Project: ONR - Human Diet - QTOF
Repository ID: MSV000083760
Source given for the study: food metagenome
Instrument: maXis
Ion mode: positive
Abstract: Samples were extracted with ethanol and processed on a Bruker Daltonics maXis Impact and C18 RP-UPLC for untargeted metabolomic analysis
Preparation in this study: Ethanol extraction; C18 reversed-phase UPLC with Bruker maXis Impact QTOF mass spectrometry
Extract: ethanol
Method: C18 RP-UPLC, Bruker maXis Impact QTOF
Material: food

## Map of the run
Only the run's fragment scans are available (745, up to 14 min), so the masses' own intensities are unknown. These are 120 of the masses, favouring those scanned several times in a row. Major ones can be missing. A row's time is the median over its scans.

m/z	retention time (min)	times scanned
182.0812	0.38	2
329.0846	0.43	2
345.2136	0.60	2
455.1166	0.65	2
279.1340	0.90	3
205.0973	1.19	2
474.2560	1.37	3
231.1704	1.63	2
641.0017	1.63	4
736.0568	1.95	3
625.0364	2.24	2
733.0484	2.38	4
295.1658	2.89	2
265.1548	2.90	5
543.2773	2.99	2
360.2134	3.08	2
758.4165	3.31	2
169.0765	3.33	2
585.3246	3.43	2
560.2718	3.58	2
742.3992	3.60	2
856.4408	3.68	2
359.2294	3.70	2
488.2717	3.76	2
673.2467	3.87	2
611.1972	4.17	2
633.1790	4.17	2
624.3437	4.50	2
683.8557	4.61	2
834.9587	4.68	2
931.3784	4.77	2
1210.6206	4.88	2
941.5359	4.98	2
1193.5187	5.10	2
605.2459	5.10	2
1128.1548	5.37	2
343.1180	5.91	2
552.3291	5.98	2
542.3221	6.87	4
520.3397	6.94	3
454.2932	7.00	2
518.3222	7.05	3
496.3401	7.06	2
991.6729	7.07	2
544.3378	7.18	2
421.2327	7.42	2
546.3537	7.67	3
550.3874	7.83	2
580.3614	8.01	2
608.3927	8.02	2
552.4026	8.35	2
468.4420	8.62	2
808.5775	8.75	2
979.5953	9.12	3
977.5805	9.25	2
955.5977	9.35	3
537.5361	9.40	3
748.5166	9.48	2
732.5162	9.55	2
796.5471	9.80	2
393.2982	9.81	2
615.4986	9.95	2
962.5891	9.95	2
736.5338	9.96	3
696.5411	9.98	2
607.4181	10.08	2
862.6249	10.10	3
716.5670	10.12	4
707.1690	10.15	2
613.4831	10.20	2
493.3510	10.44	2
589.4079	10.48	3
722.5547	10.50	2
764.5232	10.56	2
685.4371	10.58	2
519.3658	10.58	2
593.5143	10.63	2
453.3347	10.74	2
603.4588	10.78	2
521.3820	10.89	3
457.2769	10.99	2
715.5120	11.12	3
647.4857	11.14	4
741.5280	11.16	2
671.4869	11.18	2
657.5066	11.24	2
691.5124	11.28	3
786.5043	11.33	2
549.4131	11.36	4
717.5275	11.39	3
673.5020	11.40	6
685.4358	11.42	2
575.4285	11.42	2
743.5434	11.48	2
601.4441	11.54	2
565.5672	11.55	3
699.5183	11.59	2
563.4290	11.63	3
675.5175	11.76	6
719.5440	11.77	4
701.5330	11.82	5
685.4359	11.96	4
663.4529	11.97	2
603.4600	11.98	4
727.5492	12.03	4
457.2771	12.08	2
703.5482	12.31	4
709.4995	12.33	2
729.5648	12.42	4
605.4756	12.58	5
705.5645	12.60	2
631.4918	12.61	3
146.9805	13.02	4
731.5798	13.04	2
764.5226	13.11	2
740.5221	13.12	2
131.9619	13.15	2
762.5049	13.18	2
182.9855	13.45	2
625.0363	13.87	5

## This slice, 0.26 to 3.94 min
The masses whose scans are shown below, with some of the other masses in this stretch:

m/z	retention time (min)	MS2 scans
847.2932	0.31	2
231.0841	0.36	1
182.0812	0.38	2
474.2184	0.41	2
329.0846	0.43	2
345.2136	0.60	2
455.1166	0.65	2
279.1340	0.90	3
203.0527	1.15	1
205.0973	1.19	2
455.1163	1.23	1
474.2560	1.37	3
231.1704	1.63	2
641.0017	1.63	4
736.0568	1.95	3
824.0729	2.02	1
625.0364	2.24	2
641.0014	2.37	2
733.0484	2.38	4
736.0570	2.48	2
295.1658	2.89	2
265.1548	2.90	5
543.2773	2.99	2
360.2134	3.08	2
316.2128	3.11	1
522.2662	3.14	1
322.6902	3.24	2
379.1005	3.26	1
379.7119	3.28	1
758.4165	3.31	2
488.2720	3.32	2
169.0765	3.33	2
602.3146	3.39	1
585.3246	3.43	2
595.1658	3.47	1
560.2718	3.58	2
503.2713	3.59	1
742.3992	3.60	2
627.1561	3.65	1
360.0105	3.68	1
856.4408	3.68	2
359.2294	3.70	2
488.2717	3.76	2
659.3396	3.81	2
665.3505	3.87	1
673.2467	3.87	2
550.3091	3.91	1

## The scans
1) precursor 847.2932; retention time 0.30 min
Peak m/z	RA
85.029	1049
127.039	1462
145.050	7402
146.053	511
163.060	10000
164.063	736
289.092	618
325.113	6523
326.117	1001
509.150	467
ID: Low-mass fragments fit 145.050 C6H9O4+, 127.039 C6H7O3+, 85.029 C4H5O2+.

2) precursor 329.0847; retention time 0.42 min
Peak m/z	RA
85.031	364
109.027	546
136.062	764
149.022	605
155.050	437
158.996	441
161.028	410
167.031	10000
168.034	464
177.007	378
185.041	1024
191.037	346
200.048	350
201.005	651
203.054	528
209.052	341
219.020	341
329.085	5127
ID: Ion formula C12H18NaO9+; adduct and structure open. Another ion of the same compound would help confirm this.

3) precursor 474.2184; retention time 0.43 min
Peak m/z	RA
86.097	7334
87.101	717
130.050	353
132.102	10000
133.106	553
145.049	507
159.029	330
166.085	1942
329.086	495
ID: Low-mass fragments fit 132.102 C6H14NO2+, 86.097 C5H12N+. Possible markers: 86.097 (leucine or isoleucine immonium).

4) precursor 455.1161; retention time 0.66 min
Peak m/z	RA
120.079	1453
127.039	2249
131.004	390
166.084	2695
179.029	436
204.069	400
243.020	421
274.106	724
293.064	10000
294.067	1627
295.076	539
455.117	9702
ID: Precursor loses C6H10O5 to 293.064. Low-mass fragments fit 127.039 C6H7O3+.

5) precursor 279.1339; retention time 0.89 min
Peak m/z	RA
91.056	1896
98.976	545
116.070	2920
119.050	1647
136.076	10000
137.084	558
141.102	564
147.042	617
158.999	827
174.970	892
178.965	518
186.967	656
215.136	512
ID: [M+H]+ of C14H18N2O4; probably tyrosyl-proline, NC(Cc1ccc(O)cc1)C(=O)N1CCCC1C(=O)O or a near isomer. Confidence 0.86. Class: Carboxylic acids and derivatives. This scan alone may not settle the call.
Annotated peaks:
  141.102 C7H13N2O+
  136.076 C8H10NO+
  119.050 C8H7O+
  116.070 C5H10NO2+

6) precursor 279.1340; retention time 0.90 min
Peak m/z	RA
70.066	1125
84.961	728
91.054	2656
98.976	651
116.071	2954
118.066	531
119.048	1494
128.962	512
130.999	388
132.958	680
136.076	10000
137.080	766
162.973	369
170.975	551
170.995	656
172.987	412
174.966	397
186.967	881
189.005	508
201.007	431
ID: [M+H]+ of C14H18N2O4; probably tyrosyl-proline, NC(Cc1ccc(O)cc1)C(=O)N1CCCC1C(=O)O or a near isomer. Confidence 0.86. Class: Carboxylic acids and derivatives. This scan alone may not settle the call.
Annotated peaks:
  136.076 C8H10NO+
  119.048 C8H7O+
  118.066 C8H8N+
  116.071 C5H10NO2+
  91.054 C7H7+
  70.066 C4H8N+

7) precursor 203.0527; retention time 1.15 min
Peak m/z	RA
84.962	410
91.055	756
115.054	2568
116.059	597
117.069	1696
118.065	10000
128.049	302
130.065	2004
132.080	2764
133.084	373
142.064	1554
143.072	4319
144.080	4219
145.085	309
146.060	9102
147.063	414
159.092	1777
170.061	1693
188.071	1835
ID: Low-mass fragments fit 130.065 C9H8N+, 115.054 C9H7+. Possible markers: 130.065 (indole methylene).

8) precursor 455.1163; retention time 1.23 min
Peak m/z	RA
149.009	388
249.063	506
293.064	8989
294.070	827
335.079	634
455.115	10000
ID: C18H24NaO12+; most likely C18H24O12 as [M+Na]+. No structure assigned. This scan alone may not settle the call. Confidence 0.89.
Annotated peaks:
  455.115 C18H24NaO12+ precursor
  293.064 C12H14NaO7+
Possible structures for C18H24O12 [M+Na]+ (probability):
  Griselinoside, COC(=O)C1=COC(OC2OC(CO)C(O)C(O)C2O)C2C(C(=O)OC)CC(=O)C12: 23%
  Asperulosidic acid, CC(=O)OCC1=CC(O)C2C(C(=O)O)=COC(OC3OC(CO)C(O)C(O)C3O)C12: 8%
  something else: 69%

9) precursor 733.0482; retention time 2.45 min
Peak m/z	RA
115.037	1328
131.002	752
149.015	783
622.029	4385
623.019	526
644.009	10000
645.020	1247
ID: Formula candidates: C21H27NaO25P+ 0.20.

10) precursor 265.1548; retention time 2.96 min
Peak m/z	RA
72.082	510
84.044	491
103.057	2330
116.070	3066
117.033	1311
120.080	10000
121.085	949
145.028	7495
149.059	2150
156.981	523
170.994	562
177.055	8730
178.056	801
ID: [M+H]+ of C14H20N2O3; a weak lead is Phenamide, CC(C)(N)CC(=O)NC(Cc1ccccc1)C(=O)O or something close to it. Confidence 0.51. Class: Carboxylic acids and derivatives. This scan alone may not settle the call.
Annotated peaks:
  177.055 C10H9O3+
  149.059 C9H9O2+
  145.028 C9H5O2+
  120.080 C8H10N+
  84.044 C4H6NO+

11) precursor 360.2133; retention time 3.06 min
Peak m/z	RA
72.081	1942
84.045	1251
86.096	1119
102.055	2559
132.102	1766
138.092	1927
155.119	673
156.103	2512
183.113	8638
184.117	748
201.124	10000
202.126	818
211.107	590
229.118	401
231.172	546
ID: [M+H]+ of C16H29N3O6; a weak lead is Glu-Val-Leu, CC(C)CC(NC(=O)C(NC(=O)C(N)CCC(=O)O)C(C)C)C(=O)O or something close to it. Confidence 0.52.
Annotated peaks:
  211.107 C10H15N2O3+
  201.124 C9H17N2O3+
  183.113 C9H15N2O2+
  156.103 C8H14NO2+
  155.119 C8H15N2O+
  138.092 C8H12NO+
  132.102 C6H14NO2+
  102.055 C4H8NO2+
  86.096 C5H12N+
  84.045 C4H6NO+
  72.081 C4H10N+
Possible structures for C16H29N3O6 [M+H]+ (probability):
  Glu-Val-Leu, CC(C)CC(NC(=O)C(NC(=O)C(N)CCC(=O)O)C(C)C)C(=O)O: 32%
  Glu-Val-Ile, CCC(C)C(NC(=O)C(NC(=O)C(N)CCC(=O)O)C(C)C)C(=O)O: 11%
  something else: 57%

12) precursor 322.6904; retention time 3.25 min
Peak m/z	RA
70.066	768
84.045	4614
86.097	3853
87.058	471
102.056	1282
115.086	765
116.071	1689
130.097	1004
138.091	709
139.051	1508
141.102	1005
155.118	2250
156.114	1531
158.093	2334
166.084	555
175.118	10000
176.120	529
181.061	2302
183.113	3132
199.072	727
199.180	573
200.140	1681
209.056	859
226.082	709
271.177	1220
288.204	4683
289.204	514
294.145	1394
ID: Low-mass fragments fit 116.071 C5H10NO2+, 86.097 C5H12N+. Possible markers: 86.097 (leucine or isoleucine immonium).

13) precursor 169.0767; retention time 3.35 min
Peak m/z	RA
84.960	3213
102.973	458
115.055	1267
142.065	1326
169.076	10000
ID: Ion formula C11H9N2+; adduct and structure open. This scan alone may not settle the call.

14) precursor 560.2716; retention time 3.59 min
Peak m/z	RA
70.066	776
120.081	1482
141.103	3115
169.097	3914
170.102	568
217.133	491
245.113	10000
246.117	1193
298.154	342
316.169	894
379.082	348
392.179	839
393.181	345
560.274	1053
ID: [M+H]+ of C27H37N5O8; probably CC(N)C(=O)N1CCCC1C(=O)NC(Cc1ccccc1)C(=O)N1CCCC1C(=O)NC(CCC(=O)O)C(=O)O or a near isomer. Confidence 0.78. Class: Polypeptides.
Annotated peaks:
  560.274 C27H38N5O8+ precursor
  392.179 C14H26N5O8+
  245.113 C10H17N2O5+
  169.097 C8H13N2O2+
  141.103 C7H13N2O+
  120.081 C8H10N+
  70.066 C4H8N+

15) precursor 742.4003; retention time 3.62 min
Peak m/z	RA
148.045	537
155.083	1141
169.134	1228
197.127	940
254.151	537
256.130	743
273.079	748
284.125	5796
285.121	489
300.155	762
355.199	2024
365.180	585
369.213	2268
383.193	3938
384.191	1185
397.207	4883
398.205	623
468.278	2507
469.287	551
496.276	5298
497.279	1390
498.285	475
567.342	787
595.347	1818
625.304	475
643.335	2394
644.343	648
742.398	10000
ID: [M+H]+ of C33H55N7O12; a weak lead is CCC(C)C(NC(=O)C(CCC(=O)O)NC(=O)CNC(=O)C1CCCN1C(=O)C(N)C(C)C)C(=O)NC(C(=O)NC(CCC(=O)O)C(=O)O)C(C)C or something close to it. Confidence 0.60.
Annotated peaks:
  742.398 C33H56N7O12+ precursor
  644.343 C31H46N7O8+
  643.335 C31H45N7O8+•
  468.278 C17H38N7O8+
  397.207 C17H33O10+
  383.193 C17H27N4O6+
  300.155 C13H22N3O5+
  284.125 C12H18N3O5+
  256.130 C11H18N3O4+
  197.127 C8H15N5O+•
  169.134 C9H17N2O+

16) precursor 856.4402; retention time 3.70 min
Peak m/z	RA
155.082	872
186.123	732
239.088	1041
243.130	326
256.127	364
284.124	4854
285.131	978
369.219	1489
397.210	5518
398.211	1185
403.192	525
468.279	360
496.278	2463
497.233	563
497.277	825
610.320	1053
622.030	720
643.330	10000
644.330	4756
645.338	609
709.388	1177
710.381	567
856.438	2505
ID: C37H62N9O14+; most likely C37H61N9O14 as [M+H]+. No structure assigned. Confidence 0.83. Class: Carboxylic acids and derivatives.
Annotated peaks:
  856.438 C37H62N9O14+ precursor
  643.330 C28H47N6O11+
  497.233 C16H33N8O10+
  369.219 C22H29N2O3+
  285.131 C10H17N6O4+
  284.124 C12H18N3O5+
  239.088 C7H15N2O7+
  186.123 C8H16N3O2+
  155.082 C7H11N2O2+
Possible structures for C37H61N9O14 [M+H]+ (probability):
  CCC(C)C(NC(=O)C(CCC(=O)O)NC(=O)CNC(=O)C1CCCN1C(=O)C(NC(=O)C(N)CC(N)=O)C(C)C)C(=O)NC(C(=O)NC(CCC(=O)O)C(=O)O)C(C)C (in silico): 7%
  CC(C)CC(NC(=O)C(CCC(=O)O)NC(=O)CNC(=O)C1CCCN1C(=O)C(NC(=O)C(N)CC(N)=O)C(C)C)C(=O)NC(C(=O)NC(CCC(=O)O)C(=O)O)C(C)C (in silico): 4%
  something else: 89%

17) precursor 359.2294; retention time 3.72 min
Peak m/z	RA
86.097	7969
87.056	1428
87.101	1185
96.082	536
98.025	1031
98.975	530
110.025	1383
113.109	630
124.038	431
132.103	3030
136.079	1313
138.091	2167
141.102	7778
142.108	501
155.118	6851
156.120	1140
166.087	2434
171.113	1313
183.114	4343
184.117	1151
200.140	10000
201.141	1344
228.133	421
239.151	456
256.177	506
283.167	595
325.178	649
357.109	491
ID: C16H31N4O5+; most likely C16H30N4O5 as [M+H]+. No structure assigned. Confidence 0.99. Class: Polypeptides.
Annotated peaks:
  283.167 C14H23N2O4+
  239.151 C11H19N4O2+
  200.140 C9H18N3O2+
  183.114 C9H15N2O2+
  171.113 C8H15N2O2+
  166.087 C9H12NO2+
  155.118 C8H15N2O+
  141.102 C7H13N2O+
  138.091 C8H12NO+
  132.103 C6H14NO2+
  98.025 C4H4NO2+
  87.056 C3H7N2O+
  86.097 C5H12N+

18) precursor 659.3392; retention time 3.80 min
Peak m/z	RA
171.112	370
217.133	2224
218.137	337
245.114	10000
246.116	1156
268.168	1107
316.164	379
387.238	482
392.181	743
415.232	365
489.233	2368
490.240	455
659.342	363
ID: [M+H]+ of C32H46N6O9; probably CC(NC(=O)C(N)C(C)C)C(=O)N1CCCC1C(=O)NC(Cc1ccccc1)C(=O)N1CCCC1C(=O)NC(CCC(=O)O)C(=O)O or a near isomer. Confidence 0.80. Class: Carboxylic acids and derivatives.
Annotated peaks:
  659.342 C32H47N6O9+ precursor
  387.238 C20H35O7+
  268.168 C15H24O4+•

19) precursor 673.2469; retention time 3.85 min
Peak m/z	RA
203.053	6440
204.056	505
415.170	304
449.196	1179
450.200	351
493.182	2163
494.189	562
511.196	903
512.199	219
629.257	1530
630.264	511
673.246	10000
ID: [M+Na]+ of C32H42O14; a weak lead is CC1(C)OC2CC(=O)OCC23C1CC(=O)C1(C)C3CCC(C)(C(OC2OC(CO)C(O)C(O)C2O)c2ccoc2)C12OC2C(=O)O or something close to it. Confidence 0.56. Class: Prenol lipids.
Annotated peaks:
  673.246 C32H42NaO14+ precursor
  629.257 C31H42NaO12+
  203.053 C6H12NaO6+

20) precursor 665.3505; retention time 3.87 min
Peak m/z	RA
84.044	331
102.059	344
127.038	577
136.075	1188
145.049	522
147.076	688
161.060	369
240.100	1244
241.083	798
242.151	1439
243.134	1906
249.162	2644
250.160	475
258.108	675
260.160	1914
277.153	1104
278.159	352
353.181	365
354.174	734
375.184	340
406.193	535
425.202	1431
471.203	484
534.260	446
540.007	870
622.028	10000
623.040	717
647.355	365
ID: C31H49N6O10+; most likely C31H48N6O10 as [M+H]+. No structure assigned.

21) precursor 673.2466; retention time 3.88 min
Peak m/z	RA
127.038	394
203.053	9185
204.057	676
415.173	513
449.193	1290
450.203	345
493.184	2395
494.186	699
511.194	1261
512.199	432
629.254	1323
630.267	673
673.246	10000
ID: [M+Na]+ of C32H42O14; a weak lead is CC1(C)OC2CC(=O)OCC23C1CC(=O)C1(C)C3CCC(C)(C(OC2OC(CO)C(O)C(O)C2O)c2ccoc2)C12OC2C(=O)O or something close to it. Confidence 0.55. Class: Prenol lipids.
Annotated peaks:
  673.246 C32H42NaO14+ precursor
  511.194 C26H32NaO9+
  493.184 C26H30NaO8+
  449.193 C25H30NaO6+
  415.173 C21H28NaO7+
  203.053 C6H12NaO6+
  127.038 C6H7O3+

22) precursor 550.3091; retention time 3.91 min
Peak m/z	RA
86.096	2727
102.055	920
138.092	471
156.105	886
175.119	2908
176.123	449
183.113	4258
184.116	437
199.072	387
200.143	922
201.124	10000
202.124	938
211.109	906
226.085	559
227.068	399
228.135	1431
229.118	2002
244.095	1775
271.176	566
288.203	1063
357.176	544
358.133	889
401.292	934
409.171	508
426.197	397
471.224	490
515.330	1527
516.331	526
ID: Low-mass fragments fit 102.055 C4H8NO2+, 86.096 C5H12N+. Possible markers: 86.096 (leucine or isoleucine immonium).

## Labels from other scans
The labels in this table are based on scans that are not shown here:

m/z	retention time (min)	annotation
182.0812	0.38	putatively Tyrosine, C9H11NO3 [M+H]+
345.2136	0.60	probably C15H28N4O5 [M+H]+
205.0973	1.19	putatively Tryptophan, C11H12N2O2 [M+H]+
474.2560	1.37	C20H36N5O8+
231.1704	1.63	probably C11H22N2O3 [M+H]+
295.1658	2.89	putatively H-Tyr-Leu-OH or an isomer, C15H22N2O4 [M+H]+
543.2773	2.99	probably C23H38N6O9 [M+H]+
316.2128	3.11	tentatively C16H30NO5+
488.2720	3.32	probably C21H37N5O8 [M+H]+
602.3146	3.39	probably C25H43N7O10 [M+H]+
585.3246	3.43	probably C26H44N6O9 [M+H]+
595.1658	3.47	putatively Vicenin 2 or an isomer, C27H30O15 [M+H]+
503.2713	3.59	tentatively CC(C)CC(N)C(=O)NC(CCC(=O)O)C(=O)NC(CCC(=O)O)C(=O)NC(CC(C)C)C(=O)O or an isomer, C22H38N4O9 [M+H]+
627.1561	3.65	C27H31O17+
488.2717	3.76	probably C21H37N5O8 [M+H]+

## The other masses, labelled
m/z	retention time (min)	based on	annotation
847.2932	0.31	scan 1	unknown
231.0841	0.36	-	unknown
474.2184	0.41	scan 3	unknown
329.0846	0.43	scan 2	probably C12H18NaO9+
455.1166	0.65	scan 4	unknown
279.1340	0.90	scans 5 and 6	likely tyrosyl-proline or an isomer, C14H18N2O4 [M+H]+
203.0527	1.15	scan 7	unknown
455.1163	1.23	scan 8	probably C18H24O12 [M+Na]+
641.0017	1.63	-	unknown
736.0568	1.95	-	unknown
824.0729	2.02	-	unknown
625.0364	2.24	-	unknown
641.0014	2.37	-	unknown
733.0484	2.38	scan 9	unknown
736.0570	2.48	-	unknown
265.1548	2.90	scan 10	tentatively Phenamide or an isomer, C14H20N2O3 [M+H]+
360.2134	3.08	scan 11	tentatively Glu-Val-Leu or an isomer, C16H29N3O6 [M+H]+
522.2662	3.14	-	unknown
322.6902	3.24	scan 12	unknown
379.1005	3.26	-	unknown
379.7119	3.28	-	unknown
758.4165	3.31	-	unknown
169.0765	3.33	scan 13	probably C11H9N2+
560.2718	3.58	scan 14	likely CC(N)C(=O)N1CCCC1C(=O)NC(Cc1ccccc1)C(=O)N1CCCC1C(=O)NC(CCC(=O)O)C(=O)O or an isomer, C27H37N5O8 [M+H]+
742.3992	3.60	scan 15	tentatively CCC(C)C(NC(=O)C(CCC(=O)O)NC(=O)CNC(=O)C1CCCN1C(=O)C(N)C(C)C)C(=O)NC(C(=O)NC(CCC(=O)O)C(=O)O)C(C)C or an isomer, C33H55N7O12 [M+H]+
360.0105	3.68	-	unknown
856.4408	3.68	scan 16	probably C37H61N9O14 [M+H]+
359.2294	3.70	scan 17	probably C16H30N4O5 [M+H]+
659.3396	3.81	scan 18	likely CC(NC(=O)C(N)C(C)C)C(=O)N1CCCC1C(=O)NC(Cc1ccccc1)C(=O)N1CCCC1C(=O)NC(CCC(=O)O)C(=O)O or an isomer, C32H46N6O9 [M+H]+
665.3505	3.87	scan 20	probably C31H48N6O10 [M+H]+
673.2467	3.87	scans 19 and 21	tentatively CC1(C)OC2CC(=O)OCC23C1CC(=O)C1(C)C3CCC(C)(C(OC2OC(CO)C(O)C(O)C2O)c2ccoc2)C12OC2C(=O)O or an isomer, C32H42O14 [M+Na]+
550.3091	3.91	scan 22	unknown